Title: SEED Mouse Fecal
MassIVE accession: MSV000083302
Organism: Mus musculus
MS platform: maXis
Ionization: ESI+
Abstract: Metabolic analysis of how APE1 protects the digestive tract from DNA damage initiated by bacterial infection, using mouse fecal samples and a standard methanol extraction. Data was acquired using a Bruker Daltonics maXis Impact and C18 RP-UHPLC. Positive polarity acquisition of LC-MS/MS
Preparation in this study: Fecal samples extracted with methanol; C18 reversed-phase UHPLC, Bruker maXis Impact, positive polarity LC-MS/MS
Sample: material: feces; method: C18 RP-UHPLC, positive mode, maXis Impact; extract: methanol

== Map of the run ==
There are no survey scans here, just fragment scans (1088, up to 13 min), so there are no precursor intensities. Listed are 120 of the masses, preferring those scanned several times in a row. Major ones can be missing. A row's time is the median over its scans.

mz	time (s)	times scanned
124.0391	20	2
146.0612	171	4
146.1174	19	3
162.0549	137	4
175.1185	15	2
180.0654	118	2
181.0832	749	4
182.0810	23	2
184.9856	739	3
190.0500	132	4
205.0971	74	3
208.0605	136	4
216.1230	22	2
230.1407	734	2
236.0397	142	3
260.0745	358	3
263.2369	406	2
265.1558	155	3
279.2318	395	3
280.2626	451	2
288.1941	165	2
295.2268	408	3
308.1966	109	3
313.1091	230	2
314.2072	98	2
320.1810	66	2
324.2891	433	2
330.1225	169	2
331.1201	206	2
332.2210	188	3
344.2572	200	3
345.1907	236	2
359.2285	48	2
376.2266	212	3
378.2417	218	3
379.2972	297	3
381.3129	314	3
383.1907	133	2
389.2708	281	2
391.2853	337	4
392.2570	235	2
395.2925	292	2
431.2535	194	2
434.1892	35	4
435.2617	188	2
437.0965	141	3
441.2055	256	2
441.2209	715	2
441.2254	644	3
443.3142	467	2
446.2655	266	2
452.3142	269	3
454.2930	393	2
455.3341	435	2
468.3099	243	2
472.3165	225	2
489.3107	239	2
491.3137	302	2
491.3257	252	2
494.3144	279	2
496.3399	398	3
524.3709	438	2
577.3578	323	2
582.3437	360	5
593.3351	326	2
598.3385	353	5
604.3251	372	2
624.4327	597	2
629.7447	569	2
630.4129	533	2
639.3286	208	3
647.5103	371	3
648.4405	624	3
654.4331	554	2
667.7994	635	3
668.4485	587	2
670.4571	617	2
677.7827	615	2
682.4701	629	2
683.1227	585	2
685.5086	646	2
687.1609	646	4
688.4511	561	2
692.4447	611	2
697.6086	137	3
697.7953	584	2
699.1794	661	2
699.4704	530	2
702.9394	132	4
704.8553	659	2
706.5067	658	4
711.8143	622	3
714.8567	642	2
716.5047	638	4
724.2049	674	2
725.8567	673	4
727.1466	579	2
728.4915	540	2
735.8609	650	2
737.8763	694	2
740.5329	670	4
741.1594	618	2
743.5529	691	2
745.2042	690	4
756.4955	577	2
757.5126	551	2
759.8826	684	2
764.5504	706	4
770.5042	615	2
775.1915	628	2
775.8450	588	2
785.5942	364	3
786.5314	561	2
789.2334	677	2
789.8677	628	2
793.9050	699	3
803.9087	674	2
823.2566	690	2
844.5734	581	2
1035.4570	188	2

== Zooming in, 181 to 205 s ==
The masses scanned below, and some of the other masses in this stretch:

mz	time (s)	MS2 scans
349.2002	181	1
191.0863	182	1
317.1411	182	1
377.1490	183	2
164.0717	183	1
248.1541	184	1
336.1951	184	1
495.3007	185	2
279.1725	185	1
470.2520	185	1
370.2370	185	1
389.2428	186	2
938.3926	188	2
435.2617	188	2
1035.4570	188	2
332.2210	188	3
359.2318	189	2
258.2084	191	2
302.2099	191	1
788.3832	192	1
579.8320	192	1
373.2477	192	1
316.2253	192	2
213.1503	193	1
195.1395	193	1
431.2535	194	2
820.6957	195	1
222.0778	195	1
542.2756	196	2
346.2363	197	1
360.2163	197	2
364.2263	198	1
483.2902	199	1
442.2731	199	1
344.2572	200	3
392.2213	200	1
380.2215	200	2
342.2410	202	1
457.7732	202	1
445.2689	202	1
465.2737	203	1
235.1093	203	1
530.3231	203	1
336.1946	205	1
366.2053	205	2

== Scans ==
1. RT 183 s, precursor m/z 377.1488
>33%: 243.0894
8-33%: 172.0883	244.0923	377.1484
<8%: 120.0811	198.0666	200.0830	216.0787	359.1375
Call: Neutral formula C17H20N4O6 ([M+H]+); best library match Riboflavin, SMILES Cc1cc2nc3c(=O)[nH]c(=O)nc-3n(CC(O)C(O)C(O)CO)c2cc1C. Stereochemistry is not determined.
Assigned peaks:
- 198.0666 C11H8N3O+
- 200.0830 C11H10N3O+
- 359.1375 C17H19N4O5+
- 377.1484 C17H21N4O6+ precursor

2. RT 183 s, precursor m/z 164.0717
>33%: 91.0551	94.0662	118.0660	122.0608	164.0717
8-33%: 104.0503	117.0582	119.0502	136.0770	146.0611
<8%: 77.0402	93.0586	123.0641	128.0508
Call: Composition C9H10NO2+; not identified further.
Assigned peaks:
- 91.0551 C7H7+
- 94.0662 C6H8N+
- 104.0503 C7H6N+
- 118.0660 C8H8N+
- 119.0502 C8H7O+
- 122.0608 C7H8NO+
- 128.0508 C9H6N+
- 136.0770 C8H10NO+
- 146.0611 C9H8NO+
- 164.0717 C9H10NO2+ precursor

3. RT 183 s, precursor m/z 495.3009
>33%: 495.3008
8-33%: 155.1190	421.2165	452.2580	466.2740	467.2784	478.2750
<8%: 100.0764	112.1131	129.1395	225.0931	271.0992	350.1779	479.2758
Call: C28H39N4O4+; most likely C28H38N4O4 as [M+H]+. No structure assigned. This scan alone may not settle the call.
Assigned peaks:
- 100.0764 C5H10NO+
- 112.1131 C7H14N+
- 129.1395 C7H17N2+
- 155.1190 C8H15N2O+
- 225.0931 C15H13O2+
- 271.0992 C17H11N4+
- 452.2580 C26H34N3O4+
- 466.2740 C27H36N3O4+
- 495.3008 C28H39N4O4+ precursor
Possible structures for C28H38N4O4 [M+H]+ (probability):
- 11% O=C1CC2NCCCNCCCCN(CCCN1)C(=O)CCc1ccc(O)c(c1)Oc1ccc2cc1 (in silico)
- 3% O=C1CC2NCCCNCCCCN(CCCN1)C(=O)C(Cc1ccc(O)cc1)c1cc2ccc1O (in silico)
- 86% not listed

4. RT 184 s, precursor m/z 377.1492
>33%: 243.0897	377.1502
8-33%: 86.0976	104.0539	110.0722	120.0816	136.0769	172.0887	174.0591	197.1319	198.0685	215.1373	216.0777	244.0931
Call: [M+H]+ of C17H20N4O6; best candidate, uncertain: Riboflavin, Cc1cc2nc3c(=O)[nH]c(=O)nc-3n(CC(O)C(O)C(O)CO)c2cc1C.
Assigned peaks:
- 86.0976 C5H12N+
- 110.0722 C5H8N3+
- 120.0816 C8H10N+
- 136.0769 C8H10NO+
- 197.1319 C15H17+
- 216.0777 C11H10N3O2+
- 377.1502 C17H21N4O6+ precursor
Possible structures for C17H20N4O6 [M+H]+ (probability):
- 58% Riboflavin, Cc1cc2nc3c(=O)[nH]c(=O)nc-3n(CC(O)C(O)C(O)CO)c2cc1C
- 5% Cc1ccc2c(nc3c(=O)[nH]c(=O)nc-3n2CC(O)C(O)C(O)CO)c1C
- 37% not listed

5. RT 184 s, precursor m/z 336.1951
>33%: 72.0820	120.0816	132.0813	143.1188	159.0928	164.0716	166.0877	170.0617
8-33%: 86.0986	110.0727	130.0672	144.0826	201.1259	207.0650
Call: C17H26N3O4+; most likely C17H25N3O4 as [M+H]+. No structure assigned. This scan alone may not settle the call.
Assigned peaks:
- 72.0820 C4H10N+
- 120.0816 C8H10N+
- 132.0813 C9H10N+
- 143.1188 C7H15N2O+
- 159.0928 C10H11N2+
- 164.0716 C9H10NO2+
- 166.0877 C9H12NO2+
- 207.0650 C11H11O4+

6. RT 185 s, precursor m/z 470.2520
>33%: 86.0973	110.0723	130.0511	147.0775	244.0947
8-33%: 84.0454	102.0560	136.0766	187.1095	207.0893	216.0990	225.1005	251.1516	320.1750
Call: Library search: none. No confident formula. Small ions: 102.0560 C4H8NO2+, 86.0973 C5H12N+, 84.0454 C4H6NO+.

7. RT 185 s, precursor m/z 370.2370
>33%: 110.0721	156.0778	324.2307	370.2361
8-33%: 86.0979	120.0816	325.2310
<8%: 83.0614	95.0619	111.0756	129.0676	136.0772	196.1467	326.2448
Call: Tentative composition C18H32N3O5+.
Assigned peaks:
- 86.0979 C5H12N+
- 95.0619 C5H7N2+
- 110.0721 C5H8N3+
- 120.0816 C8H10N+
- 136.0772 C8H10NO+
- 156.0778 C6H10N3O2+
- 324.2307 C17H30N3O3+
- 326.2448 C17H32N3O3+
- 370.2361 C18H32N3O5+ precursor

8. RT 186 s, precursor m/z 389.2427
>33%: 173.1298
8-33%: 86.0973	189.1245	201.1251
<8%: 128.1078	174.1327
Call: C17H33N4O6+; most likely C17H32N4O6 as [M+H]+. No structure assigned.
Assigned peaks:
- 86.0973 C5H12N+
- 128.1078 C7H14NO+
- 173.1298 C8H17N2O2+
- 189.1245 C8H17N2O3+
- 201.1251 C9H17N2O3+
Possible structures for C17H32N4O6 [M+H]+ (probability):
- 12% CC(C)CC(NC(=O)C(N)CO)C(=O)NC(CC(C)C)C(=O)NCC(=O)O (in silico)
- 3% CCC(C)C(NC(=O)C(N)CO)C(=O)NC(CC(C)C)C(=O)NCC(=O)O (in silico)
- 85% not listed

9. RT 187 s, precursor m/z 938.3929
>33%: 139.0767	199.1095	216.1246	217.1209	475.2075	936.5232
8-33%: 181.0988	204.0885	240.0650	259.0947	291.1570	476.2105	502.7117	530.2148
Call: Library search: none. No confident formula.

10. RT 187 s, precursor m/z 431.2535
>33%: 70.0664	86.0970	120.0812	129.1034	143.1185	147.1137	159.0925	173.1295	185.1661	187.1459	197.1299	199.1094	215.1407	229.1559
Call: C19H35N4O7+; most likely C19H34N4O7 as [M+H]+. No structure assigned. This scan alone may not settle the call.
Assigned peaks:
- 70.0664 C4H8N+
- 86.0970 C5H12N+
- 120.0812 C8H10N+
- 129.1034 C6H13N2O+
- 143.1185 C7H15N2O+
- 147.1137 C6H15N2O2+
- 159.0925 C10H11N2+
- 173.1295 C8H17N2O2+
- 185.1661 C10H21N2O+
- 187.1459 C9H19N2O2+
- 197.1299 C10H17N2O2+
- 199.1094 C9H15N2O3+
- 215.1407 C10H19N2O3+
- 229.1559 C11H21N2O3+

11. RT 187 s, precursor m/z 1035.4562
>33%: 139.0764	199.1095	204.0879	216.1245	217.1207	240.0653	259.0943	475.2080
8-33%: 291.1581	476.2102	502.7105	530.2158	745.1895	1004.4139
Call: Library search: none. No confident formula. Losses from the precursor: CH5N to 1004.4139.

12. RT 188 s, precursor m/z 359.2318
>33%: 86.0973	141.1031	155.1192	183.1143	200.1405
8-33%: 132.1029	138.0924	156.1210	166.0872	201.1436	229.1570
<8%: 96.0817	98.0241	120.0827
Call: C16H31N4O5+; most likely C16H30N4O5 as [M+H]+. No structure assigned.
Assigned peaks:
- 86.0973 C5H12N+
- 96.0817 C6H10N+
- 98.0241 C4H4NO2+
- 132.1029 C6H14NO2+
- 138.0924 C8H12NO+
- 141.1031 C7H13N2O+
- 155.1192 C8H15N2O+
- 166.0872 C9H12NO2+
- 183.1143 C9H15N2O2+
- 200.1405 C9H18N3O2+

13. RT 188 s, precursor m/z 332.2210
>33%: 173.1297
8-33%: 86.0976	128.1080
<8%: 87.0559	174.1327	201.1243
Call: C15H30N3O5+; most likely C15H29N3O5 as [M+H]+. No structure assigned. Likely class: Carboxylic acids and derivatives.
Assigned peaks:
- 86.0976 C5H12N+
- 128.1080 C7H14NO+
- 173.1297 C8H17N2O2+
Possible structures for C15H29N3O5 [M+H]+ (probability):
- 16% Ser-Ile-Ile, CCC(C)C(NC(=O)C(NC(=O)C(N)CO)C(C)CC)C(=O)O
- 10% Ser-Ile-Leu, CCC(C)C(NC(=O)C(N)CO)C(=O)NC(CC(C)C)C(=O)O
- 4% Ser-Leu-Leu, CC(C)CC(NC(=O)C(CC(C)C)NC(=O)C(N)CO)C(=O)O
- 4% Ser-Leu-Ile, CCC(C)C(NC(=O)C(CC(C)C)NC(=O)C(N)CO)C(=O)O
- 66% not listed

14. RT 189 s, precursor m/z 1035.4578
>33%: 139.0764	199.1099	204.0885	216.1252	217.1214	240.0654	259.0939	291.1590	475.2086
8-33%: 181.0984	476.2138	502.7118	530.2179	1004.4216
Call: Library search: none. No confident formula. Losses from the precursor: CH5N to 1004.4216.

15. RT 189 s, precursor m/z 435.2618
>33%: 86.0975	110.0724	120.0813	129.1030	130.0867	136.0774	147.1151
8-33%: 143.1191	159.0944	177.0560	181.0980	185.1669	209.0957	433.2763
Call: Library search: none. Candidate ion formulas, none certain: C20H40N2O6P+, score 0.12. Small ions: 143.1191 C7H15N2O+, 120.0813 C8H10N+, 86.0975 C5H12N+.

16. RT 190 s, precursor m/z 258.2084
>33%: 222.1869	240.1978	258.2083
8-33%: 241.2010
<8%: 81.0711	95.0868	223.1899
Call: C14H28NO3+; most likely C14H27NO3 as [M+H]+. No structure assigned.
Assigned peaks:
- 81.0711 C6H9+
- 95.0868 C7H11+
- 222.1869 C14H24NO+
- 240.1978 C14H26NO2+
- 258.2083 C14H28NO3+ precursor
Possible structures for C14H27NO3 [M+H]+ (probability):
- 13% CC1NC(CCCCCCCC(=O)O)CCC1O
- 87% not listed

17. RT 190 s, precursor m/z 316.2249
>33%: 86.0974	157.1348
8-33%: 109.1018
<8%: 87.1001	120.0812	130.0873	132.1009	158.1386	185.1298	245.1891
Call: C15H30N3O4+; most likely C15H29N3O4 as [M+H]+. No structure assigned.
Assigned peaks:
- 86.0974 C5H12N+
- 109.1018 C8H13+
- 120.0812 C8H10N+
- 157.1348 C8H17N2O+
- 185.1298 C9H17N2O2+
Possible structures for C15H29N3O4 [M+H]+ (probability):
- 8% Ala-Ile-Ile, CCC(C)C(NC(=O)C(NC(=O)C(C)N)C(C)CC)C(=O)O
- 6% Ala-Ile-Leu, CCC(C)C(NC(=O)C(C)N)C(=O)NC(CC(C)C)C(=O)O
- 5% Ala-Leu-Ile, CCC(C)C(NC(=O)C(CC(C)C)NC(=O)C(C)N)C(=O)O
- 3% Ala-Leu-Leu, CC(C)CC(NC(=O)C(CC(C)C)NC(=O)C(C)N)C(=O)O
- 78% not listed

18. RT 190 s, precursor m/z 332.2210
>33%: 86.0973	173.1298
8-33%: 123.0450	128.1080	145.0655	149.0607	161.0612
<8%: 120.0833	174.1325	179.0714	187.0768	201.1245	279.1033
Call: C15H30N3O5+; most likely C15H29N3O5 as [M+H]+. No structure assigned.
Assigned peaks:
- 86.0973 C5H12N+
- 123.0450 C7H7O2+
- 128.1080 C7H14NO+
- 145.0655 C10H9O+
- 149.0607 C9H9O2+
- 161.0612 C10H9O2+
- 173.1298 C8H17N2O2+
- 179.0714 C10H11O3+
Possible structures for C15H29N3O5 [M+H]+ (probability):
- 16% Ser-Ile-Ile, CCC(C)C(NC(=O)C(NC(=O)C(N)CO)C(C)CC)C(=O)O
- 10% Ser-Ile-Leu, CCC(C)C(NC(=O)C(N)CO)C(=O)NC(CC(C)C)C(=O)O
- 4% Ser-Leu-Leu, CC(C)CC(NC(=O)C(CC(C)C)NC(=O)C(N)CO)C(=O)O
- 4% Ser-Leu-Ile, CCC(C)C(NC(=O)C(CC(C)C)NC(=O)C(N)CO)C(=O)O
- 66% not listed

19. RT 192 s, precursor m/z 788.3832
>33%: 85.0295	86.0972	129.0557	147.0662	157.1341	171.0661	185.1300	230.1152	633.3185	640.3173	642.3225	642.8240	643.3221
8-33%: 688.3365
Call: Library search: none. No confident formula. Losses from the precursor: C6H10O4 to 642.3225. Small ions: 86.0972 C5H12N+, 85.0295 C4H5O2+.

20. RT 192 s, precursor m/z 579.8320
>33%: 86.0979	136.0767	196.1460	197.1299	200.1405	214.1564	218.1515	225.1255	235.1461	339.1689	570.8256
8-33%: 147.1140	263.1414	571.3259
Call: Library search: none. No confident formula. Small ions: 136.0767 C8H10NO+, 86.0979 C5H12N+.

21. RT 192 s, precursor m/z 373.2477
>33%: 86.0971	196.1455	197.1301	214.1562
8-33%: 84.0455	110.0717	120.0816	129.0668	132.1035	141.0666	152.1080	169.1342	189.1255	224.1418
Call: C17H33N4O5+; most likely C17H32N4O5 as [M+H]+. No structure assigned.
Assigned peaks:
- 84.0455 C4H6NO+
- 86.0971 C5H12N+
- 110.0717 C5H8N3+
- 120.0816 C8H10N+
- 129.0668 C5H9N2O2+
- 132.1035 C6H14NO2+
- 141.0666 C6H9N2O2+
- 152.1080 C9H14NO+
- 169.1342 C9H17N2O+
- 196.1455 C10H18N3O+
- 197.1301 C10H17N2O2+
- 214.1562 C10H20N3O2+
- 224.1418 C16H18N+

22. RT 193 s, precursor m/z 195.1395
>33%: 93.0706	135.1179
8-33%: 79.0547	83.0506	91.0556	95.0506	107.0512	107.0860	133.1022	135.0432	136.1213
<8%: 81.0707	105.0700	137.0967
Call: Tentative composition C12H19O2+. This scan alone may not settle the call.
Assigned peaks:
- 79.0547 C6H7+
- 81.0707 C6H9+
- 83.0506 C5H7O+
- 91.0556 C7H7+
- 93.0706 C7H9+
- 95.0506 C6H7O+
- 105.0700 C8H9+
- 107.0860 C8H11+
- 133.1022 C10H13+
- 135.1179 C10H15+
- 137.0967 C9H13O+

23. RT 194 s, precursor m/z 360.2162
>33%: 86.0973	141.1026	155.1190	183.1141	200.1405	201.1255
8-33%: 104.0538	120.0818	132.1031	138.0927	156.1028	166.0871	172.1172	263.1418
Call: C16H30N3O6+; most likely C16H29N3O6 as [M+H]+. No structure assigned.
Assigned peaks:
- 86.0973 C5H12N+
- 120.0818 C8H10N+
- 132.1031 C6H14NO2+
- 138.0927 C8H12NO+
- 141.1026 C7H13N2O+
- 155.1190 C8H15N2O+
- 156.1028 C8H14NO2+
- 166.0871 C9H12NO2+
- 183.1141 C9H15N2O2+
- 200.1405 C9H18N3O2+
Possible structures for C16H29N3O6 [M+H]+ (probability):
- 6% Asp-Leu-Leu, CC(C)CC(NC(=O)C(CC(C)C)NC(=O)C(N)CC(=O)O)C(=O)O
- 4% Asp-Ile-Leu, CCC(C)C(NC(=O)C(N)CC(=O)O)C(=O)NC(CC(C)C)C(=O)O
- 4% Asp-Ile-Ile, CCC(C)C(NC(=O)C(NC(=O)C(N)CC(=O)O)C(C)CC)C(=O)O
- 3% Asp-Leu-Ile, CCC(C)C(NC(=O)C(CC(C)C)NC(=O)C(N)CC(=O)O)C(=O)O
- 83% not listed

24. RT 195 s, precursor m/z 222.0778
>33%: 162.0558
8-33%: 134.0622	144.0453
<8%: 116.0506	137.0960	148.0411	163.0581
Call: C11H12NO4+; most likely C11H11NO4 as [M+H]+. No structure assigned.
Assigned peaks:
- 116.0506 C8H6N+
- 144.0453 C9H6NO+
- 162.0558 C9H8NO2+
Possible structures for C11H11NO4 [M+H]+ (probability):
- 22% 3,5-dihydroxy-3-(2-oxopropyl)-1H-indol-2-one, CC(=O)CC1(O)C(=O)Nc2ccc(O)cc21
- 16% Methyl 5-hydroxyoxindole-3-acetate, COC(=O)CC1C(=O)Nc2ccc(O)cc21
- 3% (7-hydroxy-2-oxo-3,4-dihydro-1H-quinolin-3-yl) acetate, CC(=O)OC1Cc2ccc(O)cc2NC1=O
- 59% not listed

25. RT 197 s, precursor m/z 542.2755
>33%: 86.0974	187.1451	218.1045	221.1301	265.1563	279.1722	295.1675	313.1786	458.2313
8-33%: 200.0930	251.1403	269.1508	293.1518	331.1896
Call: C25H40N3O10+; most likely C25H39N3O10 as [M+H]+. No structure assigned. Likely class: Carboxylic acids and derivatives.
Assigned peaks:
- 86.0974 C5H12N+
- 187.1451 C9H19N2O2+
- 200.0930 C9H14NO4+
- 221.1301 C12H17N2O2+
- 251.1403 C13H19N2O3+
- 269.1508 C13H21N2O4+
- 458.2313 C24H32N3O6+
Possible structures for C25H39N3O10 [M+H]+ (probability):
- 18% CC(C)CC(NC(=O)C(NCC(=O)C(O)C(O)C(O)CO)C(C)O)C(=O)NC(Cc1ccccc1)C(=O)O (in silico)
- 3% CCC(C)C(NC(=O)C(NCC(=O)C(O)C(O)C(O)CO)C(C)O)C(=O)NC(Cc1ccccc1)C(=O)O (in silico)
- 79% not listed

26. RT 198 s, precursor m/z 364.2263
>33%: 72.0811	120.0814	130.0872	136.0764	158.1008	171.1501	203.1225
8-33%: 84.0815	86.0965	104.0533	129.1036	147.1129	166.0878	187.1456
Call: C19H30N3O4+; most likely C19H29N3O4 as [M+H]+. No structure assigned.
Assigned peaks:
- 72.0811 C4H10N+
- 84.0815 C5H10N+
- 86.0965 C5H12N+
- 120.0814 C8H10N+
- 129.1036 C6H13N2O+
- 130.0872 C6H12NO2+
- 136.0764 C8H10NO+
- 147.1129 C6H15N2O2+
- 166.0878 C9H12NO2+
- 171.1501 C9H19N2O+
- 187.1456 C9H19N2O2+

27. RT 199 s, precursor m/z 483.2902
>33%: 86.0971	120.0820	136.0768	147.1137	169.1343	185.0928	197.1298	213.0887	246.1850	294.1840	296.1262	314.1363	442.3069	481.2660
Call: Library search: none. No confident formula. Small ions: 136.0768 C8H10NO+, 86.0971 C5H12N+.

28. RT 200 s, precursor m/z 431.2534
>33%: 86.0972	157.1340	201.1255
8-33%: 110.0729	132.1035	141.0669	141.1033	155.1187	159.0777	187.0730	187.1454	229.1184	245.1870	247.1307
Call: C19H35N4O7+; most likely C19H34N4O7 as [M+H]+. No structure assigned.
Assigned peaks:
- 86.0972 C5H12N+
- 132.1035 C6H14NO2+
- 141.0669 C6H9N2O2+
- 141.1033 C7H13N2O+
- 155.1187 C8H15N2O+
- 157.1340 C8H17N2O+
- 159.0777 C6H11N2O3+
- 187.0730 C7H11N2O4+
- 187.1454 C9H19N2O2+
- 229.1184 C10H17N2O4+
- 245.1870 C12H25N2O3+
- 247.1307 C10H19N2O5+

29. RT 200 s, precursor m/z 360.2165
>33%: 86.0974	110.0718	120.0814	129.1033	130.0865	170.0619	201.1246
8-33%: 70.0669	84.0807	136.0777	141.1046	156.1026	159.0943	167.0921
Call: C16H30N3O6+; most likely C16H29N3O6 as [M+H]+. No structure assigned. This scan alone may not settle the call.
Assigned peaks:
- 84.0807 C5H10N+
- 86.0974 C5H12N+
- 110.0718 C5H8N3+
- 120.0814 C8H10N+
- 129.1033 C6H13N2O+
- 130.0865 C6H12NO2+
- 156.1026 C8H14NO2+
- 167.0921 C6H15O5+
- 201.1246 C9H17N2O3+
Possible structures for C16H29N3O6 [M+H]+ (probability):
- 8% Asp-Ile-Ile, CCC(C)C(NC(=O)C(NC(=O)C(N)CC(=O)O)C(C)CC)C(=O)O
- 5% Asp-Leu-Ile, CCC(C)C(NC(=O)C(CC(C)C)NC(=O)C(N)CC(=O)O)C(=O)O
- 5% Asp-Leu-Leu, CC(C)CC(NC(=O)C(CC(C)C)NC(=O)C(N)CC(=O)O)C(=O)O
- 5% Asp-Ile-Leu, CCC(C)C(NC(=O)C(N)CC(=O)O)C(=O)NC(CC(C)C)C(=O)O
- 77% not listed

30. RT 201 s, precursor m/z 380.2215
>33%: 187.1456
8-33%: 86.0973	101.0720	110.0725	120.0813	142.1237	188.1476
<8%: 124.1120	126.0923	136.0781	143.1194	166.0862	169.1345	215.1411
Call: C19H30N3O5+; most likely C19H29N3O5 as [M+H]+. No structure assigned.
Assigned peaks:
- 86.0973 C5H12N+
- 101.0720 C4H9N2O+
- 120.0813 C8H10N+
- 124.1120 C8H14N+
- 142.1237 C8H16NO+
- 143.1194 C7H15N2O+
- 166.0862 C9H12NO2+
- 169.1345 C9H17N2O+
- 187.1456 C9H19N2O2+
Possible structures for C19H29N3O5 [M+H]+ (probability):
- 12% Thr-Leu-Phe, CC(C)CC(NC(=O)C(N)C(C)O)C(=O)NC(Cc1ccccc1)C(=O)O
- 11% Thr-Ile-Phe, CCC(C)C(NC(=O)C(N)C(C)O)C(=O)NC(Cc1ccccc1)C(=O)O
- 77% not listed

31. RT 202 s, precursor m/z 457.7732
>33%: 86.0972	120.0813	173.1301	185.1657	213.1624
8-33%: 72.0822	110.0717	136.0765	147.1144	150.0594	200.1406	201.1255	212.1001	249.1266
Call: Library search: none. No confident formula. Small ions: 120.0813 C8H10N+, 86.0972 C5H12N+, 72.0822 C4H10N+.

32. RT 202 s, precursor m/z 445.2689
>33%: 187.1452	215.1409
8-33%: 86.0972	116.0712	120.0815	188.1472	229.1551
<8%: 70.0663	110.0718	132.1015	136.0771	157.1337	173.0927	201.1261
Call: C20H37N4O7+; most likely C20H36N4O7 as [M+H]+. No structure assigned.
Assigned peaks:
- 70.0663 C4H8N+
- 86.0972 C5H12N+
- 110.0718 C5H8N3+
- 116.0712 C5H10NO2+
- 120.0815 C8H10N+
- 132.1015 C6H14NO2+
- 136.0771 C8H10NO+
- 157.1337 C8H17N2O+
- 173.0927 C7H13N2O3+
- 187.1452 C9H19N2O2+
- 215.1409 C10H19N2O3+
- 229.1551 C11H21N2O3+

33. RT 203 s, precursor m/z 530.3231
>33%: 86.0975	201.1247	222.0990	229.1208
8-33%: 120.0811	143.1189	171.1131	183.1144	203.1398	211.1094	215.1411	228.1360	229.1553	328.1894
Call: Tentative composition C24H44N5O8+. This scan alone may not settle the call.
Assigned peaks:
- 86.0975 C5H12N+
- 120.0811 C8H10N+
- 143.1189 C7H15N2O+
- 171.1131 C8H15N2O2+
- 183.1144 C9H15N2O2+
- 201.1247 C9H17N2O3+
- 203.1398 C9H19N2O3+
- 211.1094 C10H15N2O3+
- 229.1553 C11H21N2O3+
- 328.1894 C15H26N3O5+

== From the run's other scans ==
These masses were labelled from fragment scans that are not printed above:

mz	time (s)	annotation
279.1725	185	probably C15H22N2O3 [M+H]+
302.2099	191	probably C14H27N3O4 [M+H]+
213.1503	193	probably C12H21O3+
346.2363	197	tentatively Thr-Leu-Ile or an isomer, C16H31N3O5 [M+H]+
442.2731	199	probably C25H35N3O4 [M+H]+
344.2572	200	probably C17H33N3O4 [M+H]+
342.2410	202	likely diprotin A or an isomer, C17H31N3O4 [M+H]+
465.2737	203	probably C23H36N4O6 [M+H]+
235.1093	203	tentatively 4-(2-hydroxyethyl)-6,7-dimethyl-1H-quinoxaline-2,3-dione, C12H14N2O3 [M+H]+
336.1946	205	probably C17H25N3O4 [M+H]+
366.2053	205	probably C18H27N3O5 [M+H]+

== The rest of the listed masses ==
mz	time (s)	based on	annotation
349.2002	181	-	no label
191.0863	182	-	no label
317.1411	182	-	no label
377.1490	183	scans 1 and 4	putatively Riboflavin, C17H20N4O6 [M+H]+
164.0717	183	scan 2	C9H10NO2+
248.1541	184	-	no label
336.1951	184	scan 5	probably C17H25N3O4 [M+H]+
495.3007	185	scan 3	probably C28H38N4O4 [M+H]+
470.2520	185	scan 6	no label
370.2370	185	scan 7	tentatively C18H32N3O5+
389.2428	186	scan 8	probably C17H32N4O6 [M+H]+
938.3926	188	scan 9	no label
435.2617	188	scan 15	no label
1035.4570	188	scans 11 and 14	no label
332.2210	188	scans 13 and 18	probably C15H29N3O5 [M+H]+
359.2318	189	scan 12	probably C16H30N4O5 [M+H]+
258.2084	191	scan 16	probably C14H27NO3 [M+H]+
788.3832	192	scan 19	no label
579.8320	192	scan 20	no label
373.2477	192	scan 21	probably C17H32N4O5 [M+H]+
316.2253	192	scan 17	probably C15H29N3O4 [M+H]+
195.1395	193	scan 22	tentatively C12H19O2+
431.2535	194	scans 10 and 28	probably C19H34N4O7 [M+H]+
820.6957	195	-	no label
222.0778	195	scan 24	probably C11H11NO4 [M+H]+
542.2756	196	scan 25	probably C25H39N3O10 [M+H]+
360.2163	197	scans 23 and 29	probably C16H29N3O6 [M+H]+
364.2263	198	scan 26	probably C19H29N3O4 [M+H]+
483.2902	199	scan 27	no label
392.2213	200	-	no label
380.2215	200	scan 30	probably C19H29N3O5 [M+H]+
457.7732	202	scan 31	no label
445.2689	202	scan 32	probably C20H36N4O7 [M+H]+
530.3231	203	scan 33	tentatively C24H44N5O8+